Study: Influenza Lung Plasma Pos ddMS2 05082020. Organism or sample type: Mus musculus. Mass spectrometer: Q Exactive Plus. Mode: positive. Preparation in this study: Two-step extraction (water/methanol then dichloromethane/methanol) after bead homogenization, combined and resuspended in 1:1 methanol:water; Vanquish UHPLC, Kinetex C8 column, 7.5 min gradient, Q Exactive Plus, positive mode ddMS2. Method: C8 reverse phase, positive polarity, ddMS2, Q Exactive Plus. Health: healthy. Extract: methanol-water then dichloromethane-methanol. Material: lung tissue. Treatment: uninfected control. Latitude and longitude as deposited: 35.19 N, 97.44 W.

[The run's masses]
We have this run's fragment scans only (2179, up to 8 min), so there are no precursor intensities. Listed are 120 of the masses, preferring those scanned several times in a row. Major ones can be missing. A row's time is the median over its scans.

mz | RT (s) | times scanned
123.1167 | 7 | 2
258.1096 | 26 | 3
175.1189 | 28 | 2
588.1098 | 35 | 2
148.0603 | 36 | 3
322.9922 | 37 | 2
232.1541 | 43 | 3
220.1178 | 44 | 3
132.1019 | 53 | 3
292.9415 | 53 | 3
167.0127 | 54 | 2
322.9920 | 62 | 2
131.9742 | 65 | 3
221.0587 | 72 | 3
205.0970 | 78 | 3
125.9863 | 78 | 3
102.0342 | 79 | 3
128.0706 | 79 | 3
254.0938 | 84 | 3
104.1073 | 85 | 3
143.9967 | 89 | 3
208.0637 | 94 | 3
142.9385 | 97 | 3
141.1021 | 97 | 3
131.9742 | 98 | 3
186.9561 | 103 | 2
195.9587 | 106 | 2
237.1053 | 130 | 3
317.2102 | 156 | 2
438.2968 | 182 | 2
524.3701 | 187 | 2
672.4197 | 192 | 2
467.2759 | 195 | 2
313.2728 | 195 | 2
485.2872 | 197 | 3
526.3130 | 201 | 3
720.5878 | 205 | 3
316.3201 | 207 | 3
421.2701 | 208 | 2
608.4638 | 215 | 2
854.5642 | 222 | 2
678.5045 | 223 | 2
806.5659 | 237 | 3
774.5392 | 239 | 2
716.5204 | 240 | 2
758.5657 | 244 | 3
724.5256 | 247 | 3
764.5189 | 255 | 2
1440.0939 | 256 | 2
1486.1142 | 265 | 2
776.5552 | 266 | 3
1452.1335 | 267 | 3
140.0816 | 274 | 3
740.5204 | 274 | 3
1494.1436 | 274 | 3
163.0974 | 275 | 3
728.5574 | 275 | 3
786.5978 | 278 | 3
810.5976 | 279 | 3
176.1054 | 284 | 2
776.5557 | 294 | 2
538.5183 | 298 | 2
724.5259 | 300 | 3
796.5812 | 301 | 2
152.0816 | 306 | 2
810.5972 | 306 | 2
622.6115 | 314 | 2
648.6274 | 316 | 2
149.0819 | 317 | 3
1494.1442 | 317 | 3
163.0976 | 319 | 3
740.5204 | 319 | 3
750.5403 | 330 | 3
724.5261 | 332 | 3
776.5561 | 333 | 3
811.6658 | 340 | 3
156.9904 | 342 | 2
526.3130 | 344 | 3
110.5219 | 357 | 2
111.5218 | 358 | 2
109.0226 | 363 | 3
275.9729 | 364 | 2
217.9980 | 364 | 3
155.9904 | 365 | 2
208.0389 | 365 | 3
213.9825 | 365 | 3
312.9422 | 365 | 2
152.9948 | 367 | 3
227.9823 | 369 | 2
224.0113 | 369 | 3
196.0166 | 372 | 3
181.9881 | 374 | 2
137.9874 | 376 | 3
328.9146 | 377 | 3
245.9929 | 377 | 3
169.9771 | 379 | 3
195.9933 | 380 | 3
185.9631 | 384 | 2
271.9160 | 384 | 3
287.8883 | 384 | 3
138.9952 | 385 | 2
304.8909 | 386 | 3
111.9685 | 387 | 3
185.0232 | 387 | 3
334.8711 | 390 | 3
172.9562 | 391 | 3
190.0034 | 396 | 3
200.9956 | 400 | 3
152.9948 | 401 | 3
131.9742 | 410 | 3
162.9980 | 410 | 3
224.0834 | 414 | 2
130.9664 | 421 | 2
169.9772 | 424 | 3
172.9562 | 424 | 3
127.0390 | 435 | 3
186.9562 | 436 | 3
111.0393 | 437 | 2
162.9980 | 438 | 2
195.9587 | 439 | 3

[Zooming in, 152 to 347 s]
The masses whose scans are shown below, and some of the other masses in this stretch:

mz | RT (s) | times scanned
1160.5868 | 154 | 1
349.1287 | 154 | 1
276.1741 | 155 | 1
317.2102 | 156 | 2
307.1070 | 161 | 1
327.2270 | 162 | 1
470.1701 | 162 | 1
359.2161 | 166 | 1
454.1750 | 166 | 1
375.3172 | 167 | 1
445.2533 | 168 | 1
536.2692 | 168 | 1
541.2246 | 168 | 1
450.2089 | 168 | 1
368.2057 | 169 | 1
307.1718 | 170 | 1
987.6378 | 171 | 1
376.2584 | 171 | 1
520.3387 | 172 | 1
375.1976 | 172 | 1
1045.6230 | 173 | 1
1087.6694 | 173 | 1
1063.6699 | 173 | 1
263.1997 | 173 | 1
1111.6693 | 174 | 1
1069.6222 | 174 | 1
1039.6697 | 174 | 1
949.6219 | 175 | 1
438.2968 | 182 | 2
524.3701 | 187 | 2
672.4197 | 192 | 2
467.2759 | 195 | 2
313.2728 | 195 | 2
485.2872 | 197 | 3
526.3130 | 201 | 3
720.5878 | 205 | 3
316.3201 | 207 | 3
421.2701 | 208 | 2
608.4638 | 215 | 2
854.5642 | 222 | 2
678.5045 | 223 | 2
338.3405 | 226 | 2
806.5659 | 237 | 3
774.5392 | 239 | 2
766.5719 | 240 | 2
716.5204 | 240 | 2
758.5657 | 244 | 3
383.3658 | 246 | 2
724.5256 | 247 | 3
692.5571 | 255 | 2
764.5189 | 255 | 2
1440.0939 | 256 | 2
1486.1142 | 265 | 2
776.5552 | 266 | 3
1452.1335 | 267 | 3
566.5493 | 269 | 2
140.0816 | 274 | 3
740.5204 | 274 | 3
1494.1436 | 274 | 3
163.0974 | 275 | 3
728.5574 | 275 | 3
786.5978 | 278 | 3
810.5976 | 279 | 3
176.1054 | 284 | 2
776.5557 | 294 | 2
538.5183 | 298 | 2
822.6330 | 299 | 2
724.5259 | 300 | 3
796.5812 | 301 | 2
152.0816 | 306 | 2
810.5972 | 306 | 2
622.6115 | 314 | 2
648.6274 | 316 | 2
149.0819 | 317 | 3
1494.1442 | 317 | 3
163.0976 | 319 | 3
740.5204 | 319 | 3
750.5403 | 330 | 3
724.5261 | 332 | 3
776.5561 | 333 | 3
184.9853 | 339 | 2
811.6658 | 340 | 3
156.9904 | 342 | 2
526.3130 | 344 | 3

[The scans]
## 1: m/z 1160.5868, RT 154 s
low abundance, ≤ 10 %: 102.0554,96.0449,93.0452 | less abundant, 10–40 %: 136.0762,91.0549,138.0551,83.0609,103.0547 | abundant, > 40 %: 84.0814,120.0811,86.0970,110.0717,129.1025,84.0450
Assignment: Low-mass fragments fit 136.0762 C8H10NO+, 120.0811 C8H10N+, 110.0717 C5H8N3+, 103.0547 C8H7+, 102.0554 C4H8NO2+, 96.0449 C5H6NO+, 93.0452 C5H5N2+, 91.0549 C7H7+, 86.0970 C5H12N+, 84.0814 C5H10N+, 84.0450 C4H6NO+, 83.0609 C4H7N2+. Often a marker: 136.0762 (tyrosine immonium), 120.0811 (phenylalanine immonium), 110.0717 (histidine immonium); isomers are possible. Formula: undetermined. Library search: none.

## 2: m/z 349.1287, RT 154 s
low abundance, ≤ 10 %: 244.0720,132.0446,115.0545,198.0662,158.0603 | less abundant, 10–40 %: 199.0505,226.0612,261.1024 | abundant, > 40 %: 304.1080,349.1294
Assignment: Ion formula probably C19H17N4O3+.
Annotated peaks: 349.1294 precursor; 304.1080 C18H14N3O2+ loss of CH3NO; 261.1024 C17H13N2O+ loss of C2H4N2O2; 244.0720 C12H10N3O3+; 226.0612 C12H8N3O2+; 199.0505 C11H7N2O2+; 132.0446 C8H6NO+; 115.0545 C9H7+

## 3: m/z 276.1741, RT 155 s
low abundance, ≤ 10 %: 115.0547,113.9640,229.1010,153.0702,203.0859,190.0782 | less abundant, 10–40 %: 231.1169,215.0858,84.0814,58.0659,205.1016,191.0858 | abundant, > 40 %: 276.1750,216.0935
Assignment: [M+H]+ of C20H21N, probably cyclobenzaprine, CN(C)CCC=C1c2ccccc2C=Cc2ccccc21. Likely class: Dibenzocycloheptenes.
Annotated peaks: 276.1750 precursor; 231.1169 C18H15+ loss of C2H7N; 216.0935 C17H12+•; 205.1016 C16H13+ loss of C4H9N; 203.0859 C16H11+ loss of C4H11N; 191.0858 C15H11+ loss of C5H11N; 153.0702 C12H9+; 115.0547 C9H7+; 84.0814 C5H10N+; 58.0659 C3H8N+ dimethyliminium
Candidates for C20H21N [M+H]+, with the chance of each: cyclobenzaprine, CN(C)CCC=C1c2ccccc2C=Cc2ccccc21 0.76; something else 0.24

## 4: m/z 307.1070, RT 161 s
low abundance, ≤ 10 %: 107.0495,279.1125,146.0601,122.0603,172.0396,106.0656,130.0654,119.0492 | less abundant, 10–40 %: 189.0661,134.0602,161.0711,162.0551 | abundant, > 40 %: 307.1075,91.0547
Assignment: Ion formula probably C18H15N2O3+. Another ion of the same compound would help confirm this.
Annotated peaks: 307.1075 precursor; 189.0661 C10H9N2O2+; 172.0396 C10H6NO2+; 162.0551 C9H8NO2+; 161.0711 C9H9N2O+; 146.0601 C9H8NO+; 134.0602 C8H8NO+; 122.0603 C7H8NO+; 107.0495 C7H7O+; 106.0656 C7H8N+; 91.0547 C7H7+

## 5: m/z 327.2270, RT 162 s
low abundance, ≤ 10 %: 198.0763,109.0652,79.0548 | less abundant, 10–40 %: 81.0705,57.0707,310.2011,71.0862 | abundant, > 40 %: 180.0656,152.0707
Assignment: C17H31N2O4+; most likely C17H27NO4 as [M+NH4]+. No structure assigned.
Annotated peaks: 310.2011 C17H28NO4+ loss of NH3; 198.0763 C9H12NO4+; 152.0707 C8H10NO2+; 109.0652 C7H9O+; 81.0705 C6H9+; 71.0862 C5H11+; 57.0707 C4H9+

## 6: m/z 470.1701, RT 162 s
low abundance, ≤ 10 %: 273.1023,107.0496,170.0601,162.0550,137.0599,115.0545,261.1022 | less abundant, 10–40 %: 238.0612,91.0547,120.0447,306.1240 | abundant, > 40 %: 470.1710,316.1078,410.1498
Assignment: [M+H]+ of C27H23N3O5; a weak lead is COOC1(Cc2ccc(O)cc2)N=C2C(Cc3ccccc3)=NC(c3ccc(O)cc3)=CN2C1=O or something close to it. Likely class: Carboxylic acids and derivatives.
Annotated peaks: 470.1710 precursor; 410.1498 C25H20N3O3+ loss of C2H4O2; 316.1078 C19H14N3O2+; 306.1240 C18H16N3O2+; 273.1023 C18H13N2O+; 261.1022 C17H13N2O+; 238.0612 C13H8N3O2+; 170.0601 C11H8NO+; 162.0550 C9H8NO2+; 137.0599 C8H9O2+; 120.0447 C7H6NO+; 115.0545 C9H7+; 107.0496 C7H7O+; 91.0547 C7H7+
Candidates for C27H23N3O5 [M+H]+, with the chance of each: COOC1(Cc2ccc(O)cc2)N=C2C(Cc3ccccc3)=NC(c3ccc(O)cc3)=CN2C1=O 0.20; something else 0.80

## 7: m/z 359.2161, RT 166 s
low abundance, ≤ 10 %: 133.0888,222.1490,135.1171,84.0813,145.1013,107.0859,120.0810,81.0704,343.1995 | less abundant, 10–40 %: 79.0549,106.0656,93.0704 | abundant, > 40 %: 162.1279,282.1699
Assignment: C17H31N2O6+; most likely C17H27NO6 as [M+NH4]+. No structure assigned.
Annotated peaks: 282.1699 C15H24NO4+ loss of C2H7NO2; 222.1490 C13H20NO2+; 162.1279 C11H16N+; 145.1013 C11H13+; 135.1171 C10H15+; 120.0810 C8H10N+; 107.0859 C8H11+; 106.0656 C7H8N+; 93.0704 C7H9+; 84.0813 C5H10N+; 79.0549 C6H7+

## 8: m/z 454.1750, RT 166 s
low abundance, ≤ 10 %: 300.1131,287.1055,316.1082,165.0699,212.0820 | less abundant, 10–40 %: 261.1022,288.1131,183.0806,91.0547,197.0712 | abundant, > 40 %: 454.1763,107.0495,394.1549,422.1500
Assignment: C27H24N3O4+; most likely C27H23N3O4 as [M+H]+. No structure assigned.
Annotated peaks: 454.1763 precursor; 422.1500 C26H20N3O3+ loss of CH4O; 394.1549 C25H20N3O2+ loss of C2H4O2; 316.1082 C19H14N3O2+; 300.1131 C19H14N3O+; 288.1131 C18H14N3O+; 261.1022 C17H13N2O+; 212.0820 C12H10N3O+; 197.0712 C12H9N2O+; 183.0806 C13H11O+; 165.0699 C13H9+; 107.0495 C7H7O+; 91.0547 C7H7+
Candidates for C27H23N3O4 [M+H]+, with the chance of each: COC1(Cc2ccc(O)cc2)N=C2C(Cc3ccccc3)=NC(c3ccc(O)cc3)=CN2C1=O (in silico) 0.20; something else 0.80

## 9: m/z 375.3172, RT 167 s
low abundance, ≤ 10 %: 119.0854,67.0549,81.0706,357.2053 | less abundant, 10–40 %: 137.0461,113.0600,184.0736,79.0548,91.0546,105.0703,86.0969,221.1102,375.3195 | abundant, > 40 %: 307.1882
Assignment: Low-mass fragments fit 119.0854 C9H11+, 105.0703 C8H9+, 91.0546 C7H7+, 86.0969 C5H12N+, 81.0706 C6H9+, 79.0548 C6H7+, 67.0549 C5H7+. Formula: undetermined. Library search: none.

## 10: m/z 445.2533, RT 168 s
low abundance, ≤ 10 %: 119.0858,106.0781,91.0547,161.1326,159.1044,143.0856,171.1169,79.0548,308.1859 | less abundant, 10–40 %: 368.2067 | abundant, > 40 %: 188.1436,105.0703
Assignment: Low-mass fragments fit 161.1326 C12H17+, 119.0858 C9H11+, 105.0703 C8H9+, 91.0547 C7H7+. Tentative formulas, best first: C21H37N2O8+, score 0.41. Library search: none.

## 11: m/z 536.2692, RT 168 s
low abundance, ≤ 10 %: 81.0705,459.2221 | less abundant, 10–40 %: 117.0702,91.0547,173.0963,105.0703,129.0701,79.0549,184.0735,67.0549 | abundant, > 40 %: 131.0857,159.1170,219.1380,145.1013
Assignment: C24H42NO12+; most likely C24H38O12 as [M+NH4]+. No structure assigned.
Annotated peaks: 219.1380 C14H19O2+; 173.0963 C12H13O+; 159.1170 C12H15+; 145.1013 C11H13+; 131.0857 C10H11+; 129.0701 C10H9+; 117.0702 C9H9+; 105.0703 C8H9+; 91.0547 C7H7+; 81.0705 C6H9+; 79.0549 C6H7+; 67.0549 C5H7+

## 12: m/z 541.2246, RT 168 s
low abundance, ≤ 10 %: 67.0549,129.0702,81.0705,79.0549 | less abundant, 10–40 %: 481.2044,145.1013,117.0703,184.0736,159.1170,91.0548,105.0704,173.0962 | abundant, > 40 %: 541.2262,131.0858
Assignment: Comes out with scan 11, and together they fit one molecule, C24H38O12, as [M+NH4]+ there and [M+Na]+ here. From this scan alone: Low-mass fragments fit 159.1170 C12H15+, 145.1013 C11H13+, 131.0858 C10H11+, 129.0702 C10H9+, 117.0703 C9H9+, 105.0704 C8H9+, 91.0548 C7H7+, 81.0705 C6H9+, 79.0549 C6H7+, 67.0549 C5H7+. Often a marker: 91.0548 (benzyl or tropylium); isomers are possible. Tentative formulas, best first: C21H37N2O14+, score 0.20. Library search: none.

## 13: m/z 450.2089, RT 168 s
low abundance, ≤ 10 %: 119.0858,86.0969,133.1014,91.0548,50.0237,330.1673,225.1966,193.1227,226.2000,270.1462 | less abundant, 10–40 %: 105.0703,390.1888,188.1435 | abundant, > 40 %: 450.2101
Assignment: Losses from the precursor: C2H4O2 to 390.1888. Low-mass fragments fit 133.1014 C10H13+, 119.0858 C9H11+, 105.0703 C8H9+, 91.0548 C7H7+, 86.0969 C5H12N+. Tentative formulas, best first: C21H33NNaO8+, score 0.15. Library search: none.

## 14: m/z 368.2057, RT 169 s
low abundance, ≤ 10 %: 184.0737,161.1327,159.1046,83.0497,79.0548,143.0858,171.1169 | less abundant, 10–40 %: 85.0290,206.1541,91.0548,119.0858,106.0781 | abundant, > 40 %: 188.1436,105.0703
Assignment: Ion formula probably C19H30NO6+.
Annotated peaks: 206.1541 C13H20NO+; 188.1436 C13H18N+; 171.1169 C13H15+; 161.1327 C12H17+; 143.0858 C11H11+; 119.0858 C9H11+; 106.0781 C8H10+•; 105.0703 C8H9+; 91.0548 C7H7+; 85.0290 C4H5O2+; 83.0497 C5H7O+; 79.0548 C6H7+

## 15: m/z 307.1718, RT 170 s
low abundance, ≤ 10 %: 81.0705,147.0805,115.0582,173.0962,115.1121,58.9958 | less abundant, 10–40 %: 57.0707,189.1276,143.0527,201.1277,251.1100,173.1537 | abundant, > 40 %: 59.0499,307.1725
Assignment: Losses from the precursor: C4H8 to 251.1100. Tentative formulas, best first: C18H27O2S+, score 0.87. Assuming C18H27O2S+: fragments: 251.1100 C14H19O2S+, 201.1277 C14H17O+, 189.1276 C13H17O+, 173.1537 C10H21O2+, 173.0962 C12H13O+, 147.0805 C10H11O+, 143.0527 C7H11OS+, 115.1121 C7H15O+, 115.0582 C6H11S+, 81.0705 C6H9+, 59.0499 C3H7O+, 58.9958 C2H3S+, 57.0707 C4H9+. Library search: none.

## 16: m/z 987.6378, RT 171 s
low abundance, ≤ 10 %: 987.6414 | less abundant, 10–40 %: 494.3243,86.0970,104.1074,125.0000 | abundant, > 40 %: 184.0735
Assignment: Ion formula probably C48H97N2O14P2+. Likely class: Glycerophospholipids.
Annotated peaks: 987.6414 precursor; 184.0735 C5H15NO4P+; 125.0000 C2H6O4P+; 104.1074 C5H14NO+; 86.0970 C5H12N+

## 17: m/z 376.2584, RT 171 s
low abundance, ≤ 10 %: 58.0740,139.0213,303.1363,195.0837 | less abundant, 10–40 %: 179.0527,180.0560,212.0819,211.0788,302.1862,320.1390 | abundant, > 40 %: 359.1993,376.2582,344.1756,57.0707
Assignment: Ion formula probably C21H34N3O3+.

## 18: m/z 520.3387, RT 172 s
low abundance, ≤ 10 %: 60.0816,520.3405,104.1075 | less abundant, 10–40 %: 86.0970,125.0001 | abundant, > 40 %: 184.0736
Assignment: lysophosphatidylcholine; LPC 18:2; C26H50NO7P; [M+H]+. Double-bond position and branching are not determined.
Annotated peaks: 520.3405 precursor; 184.0736 C5H15NO4P+; 125.0001 C2H6O4P+; 86.0970 C5H12N+; 60.0816 C3H10N+

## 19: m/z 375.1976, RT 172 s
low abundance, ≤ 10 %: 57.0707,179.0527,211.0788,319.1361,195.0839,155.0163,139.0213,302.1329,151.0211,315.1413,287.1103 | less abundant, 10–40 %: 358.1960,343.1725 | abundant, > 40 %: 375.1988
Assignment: Likely iron adduct ion: FeC18H38NOCl+.

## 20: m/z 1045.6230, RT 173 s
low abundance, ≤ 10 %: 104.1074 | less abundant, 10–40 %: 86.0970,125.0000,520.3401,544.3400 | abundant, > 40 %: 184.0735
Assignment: Low-mass fragments fit 104.1074 C5H14NO+, 86.0970 C5H12N+. Formula: undetermined. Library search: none.

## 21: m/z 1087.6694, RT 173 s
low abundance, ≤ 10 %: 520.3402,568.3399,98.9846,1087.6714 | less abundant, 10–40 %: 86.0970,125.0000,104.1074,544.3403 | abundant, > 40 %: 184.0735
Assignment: Ion formula probably C56H101N2O14P2+.
Annotated peaks: 1087.6714 precursor; 184.0735 C5H15NO4P+; 125.0000 C2H6O4P+; 104.1074 C5H14NO+; 86.0970 C5H12N+

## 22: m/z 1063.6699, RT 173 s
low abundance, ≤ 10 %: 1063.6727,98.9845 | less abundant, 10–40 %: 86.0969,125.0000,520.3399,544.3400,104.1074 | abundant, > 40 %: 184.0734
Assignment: Low-mass fragments fit 104.1074 C5H14NO+, 86.0969 C5H12N+. Formula: undetermined. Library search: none.

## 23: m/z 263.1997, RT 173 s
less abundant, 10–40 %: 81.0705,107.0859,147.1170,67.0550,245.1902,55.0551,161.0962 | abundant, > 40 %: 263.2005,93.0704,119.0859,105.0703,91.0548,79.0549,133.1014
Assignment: Tentatively the lipid FA 17:3;O (C17H28O3, [M+H-H2O]+).
Annotated peaks: 263.2005 precursor; 245.1902 C17H25O+ loss of H2O; 161.0962 C11H13O+; 147.1170 C11H15+; 133.1014 C10H13+; 119.0859 C9H11+; 107.0859 C8H11+; 105.0703 C8H9+; 93.0704 C7H9+; 91.0548 C7H7+; 81.0705 C6H9+; 79.0549 C6H7+; 67.0550 C5H7+; 55.0551 C4H7+

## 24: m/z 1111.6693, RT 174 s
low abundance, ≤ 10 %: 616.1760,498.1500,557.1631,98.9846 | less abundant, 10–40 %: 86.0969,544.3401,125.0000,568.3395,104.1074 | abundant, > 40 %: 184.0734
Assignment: Low-mass fragments fit 104.1074 C5H14NO+, 86.0969 C5H12N+. Often a marker: 104.1074 (choline); isomers are possible. Formula: undetermined. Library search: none.

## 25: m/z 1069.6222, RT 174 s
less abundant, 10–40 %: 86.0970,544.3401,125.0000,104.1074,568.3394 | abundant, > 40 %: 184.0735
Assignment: Low-mass fragments fit 104.1074 C5H14NO+, 86.0970 C5H12N+. Often a marker: 104.1074 (choline); isomers are possible. Formula: undetermined. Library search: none.

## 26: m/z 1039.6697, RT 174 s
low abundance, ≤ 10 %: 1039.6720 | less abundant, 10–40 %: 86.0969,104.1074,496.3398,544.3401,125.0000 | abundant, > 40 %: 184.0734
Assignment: Elutes with scan 18, and the two masses fit one molecule, C26H50NO7P, as [M+H]+ there and [2M+H]+ here. So this ion is probably C52H101N2O14P2+.
Annotated peaks: 1039.6720 precursor; 184.0734 C5H15NO4P+; 125.0000 C2H6O4P+; 104.1074 C5H14NO+; 86.0969 C5H12N+

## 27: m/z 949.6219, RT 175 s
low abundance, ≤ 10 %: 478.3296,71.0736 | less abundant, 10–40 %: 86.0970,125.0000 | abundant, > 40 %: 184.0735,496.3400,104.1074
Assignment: Low-mass fragments fit 104.1074 C5H14NO+, 86.0970 C5H12N+. Often a marker: 104.1074 (choline); isomers are possible. Formula: undetermined. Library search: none.

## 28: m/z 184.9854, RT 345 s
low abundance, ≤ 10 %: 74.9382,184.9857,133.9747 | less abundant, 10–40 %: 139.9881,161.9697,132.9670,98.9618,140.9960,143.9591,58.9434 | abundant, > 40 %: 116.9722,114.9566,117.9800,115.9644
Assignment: Likely inorganic or metal-containing ion.

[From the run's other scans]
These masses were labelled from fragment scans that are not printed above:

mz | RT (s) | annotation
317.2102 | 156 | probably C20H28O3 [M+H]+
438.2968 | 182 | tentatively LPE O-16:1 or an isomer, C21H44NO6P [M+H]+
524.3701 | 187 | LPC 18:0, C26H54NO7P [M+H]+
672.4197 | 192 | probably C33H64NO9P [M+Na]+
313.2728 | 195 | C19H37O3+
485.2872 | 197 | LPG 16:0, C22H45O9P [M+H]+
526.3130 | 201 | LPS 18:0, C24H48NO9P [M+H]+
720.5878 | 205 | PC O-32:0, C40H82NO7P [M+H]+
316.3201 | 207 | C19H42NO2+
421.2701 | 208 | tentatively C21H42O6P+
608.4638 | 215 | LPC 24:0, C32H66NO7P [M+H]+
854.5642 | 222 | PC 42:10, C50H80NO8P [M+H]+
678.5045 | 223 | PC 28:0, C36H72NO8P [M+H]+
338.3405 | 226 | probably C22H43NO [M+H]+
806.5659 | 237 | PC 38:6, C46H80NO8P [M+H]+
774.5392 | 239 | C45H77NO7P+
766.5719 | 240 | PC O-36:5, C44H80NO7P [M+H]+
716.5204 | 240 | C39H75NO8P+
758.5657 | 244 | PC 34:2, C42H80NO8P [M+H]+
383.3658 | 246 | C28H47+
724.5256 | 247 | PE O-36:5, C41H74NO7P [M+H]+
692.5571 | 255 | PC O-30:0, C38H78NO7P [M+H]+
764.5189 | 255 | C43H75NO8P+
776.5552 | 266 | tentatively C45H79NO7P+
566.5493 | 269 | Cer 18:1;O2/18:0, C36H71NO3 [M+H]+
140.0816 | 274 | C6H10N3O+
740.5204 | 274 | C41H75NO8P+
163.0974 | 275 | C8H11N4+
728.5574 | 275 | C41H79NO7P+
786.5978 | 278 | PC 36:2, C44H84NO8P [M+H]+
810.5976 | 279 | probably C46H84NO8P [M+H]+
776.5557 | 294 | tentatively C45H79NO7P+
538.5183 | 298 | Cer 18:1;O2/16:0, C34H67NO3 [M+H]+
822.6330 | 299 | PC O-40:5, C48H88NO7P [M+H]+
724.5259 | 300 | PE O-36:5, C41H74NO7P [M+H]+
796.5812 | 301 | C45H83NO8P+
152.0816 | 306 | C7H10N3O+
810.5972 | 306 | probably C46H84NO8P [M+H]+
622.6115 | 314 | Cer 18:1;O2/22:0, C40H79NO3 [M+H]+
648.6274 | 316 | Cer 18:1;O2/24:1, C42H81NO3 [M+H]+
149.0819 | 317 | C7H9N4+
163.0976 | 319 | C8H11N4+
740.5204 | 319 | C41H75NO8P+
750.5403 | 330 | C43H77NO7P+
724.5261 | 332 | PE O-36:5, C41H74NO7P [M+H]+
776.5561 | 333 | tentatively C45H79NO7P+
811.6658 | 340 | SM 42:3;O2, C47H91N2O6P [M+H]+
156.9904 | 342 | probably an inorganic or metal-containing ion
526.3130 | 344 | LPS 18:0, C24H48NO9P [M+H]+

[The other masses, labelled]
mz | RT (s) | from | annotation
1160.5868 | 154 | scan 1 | unknown
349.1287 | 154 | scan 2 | tentatively C19H17N4O3+
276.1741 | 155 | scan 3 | likely cyclobenzaprine, C20H21N [M+H]+
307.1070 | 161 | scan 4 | tentatively C18H15N2O3+
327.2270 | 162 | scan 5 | probably C17H27NO4 [M+NH4]+
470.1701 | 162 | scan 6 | tentatively COOC1(Cc2ccc(O)cc2)N=C2C(Cc3ccccc3)=NC(c3ccc(O)cc3)=CN2C1=O or an isomer, C27H23N3O5 [M+H]+
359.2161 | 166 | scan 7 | probably C17H27NO6 [M+NH4]+
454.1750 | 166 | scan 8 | probably C27H23N3O4 [M+H]+
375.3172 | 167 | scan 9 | unknown
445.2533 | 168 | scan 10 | unknown
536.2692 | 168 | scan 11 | probably C24H38O12 [M+NH4]+
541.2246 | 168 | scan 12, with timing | probably [M+Na]+ of the molecule that gives 536.2692 (C24H38O12)
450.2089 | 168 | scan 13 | unknown
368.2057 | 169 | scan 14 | tentatively C19H30NO6+
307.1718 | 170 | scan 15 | unknown
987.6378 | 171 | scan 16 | tentatively C48H97N2O14P2+
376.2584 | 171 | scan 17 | tentatively C21H34N3O3+
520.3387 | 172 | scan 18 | LPC 18:2, C26H50NO7P [M+H]+
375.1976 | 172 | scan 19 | probably an iron adduct ion
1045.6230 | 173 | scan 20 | unknown
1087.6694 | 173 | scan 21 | tentatively C56H101N2O14P2+
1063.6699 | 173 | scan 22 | unknown
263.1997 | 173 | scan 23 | tentatively FA 17:3;O, C17H28O3 [M+H-H2O]+
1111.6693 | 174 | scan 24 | unknown
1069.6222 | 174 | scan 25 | unknown
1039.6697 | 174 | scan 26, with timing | probably [2M+H]+ of the molecule that gives 520.3387 (LPC 18:2)
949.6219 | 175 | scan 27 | unknown
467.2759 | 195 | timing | probably [M+H-H2O]+ of the molecule that gives 485.2872 (LPG 16:0)
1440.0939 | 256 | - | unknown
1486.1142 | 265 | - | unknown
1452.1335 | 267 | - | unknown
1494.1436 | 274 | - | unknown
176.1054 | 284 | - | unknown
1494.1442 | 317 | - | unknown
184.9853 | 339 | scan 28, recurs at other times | probably an inorganic or metal-containing ion (perhaps background, or a peak's tail)

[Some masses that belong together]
- At 168 s, 2 masses probably come from one molecule, C24H38O12: 536.2692 [M+NH4]+ and 541.2246 [M+Na]+.
- At 172 s, 2 masses probably come from one molecule, LPC 18:2 (C26H50NO7P): 520.3387 [M+H]+ and 1039.6697 [2M+H]+.
- At 197 s, 2 masses probably come from one molecule, LPG 16:0 (C22H45O9P): 485.2872 [M+H]+ and 467.2759 [M+H-H2O]+.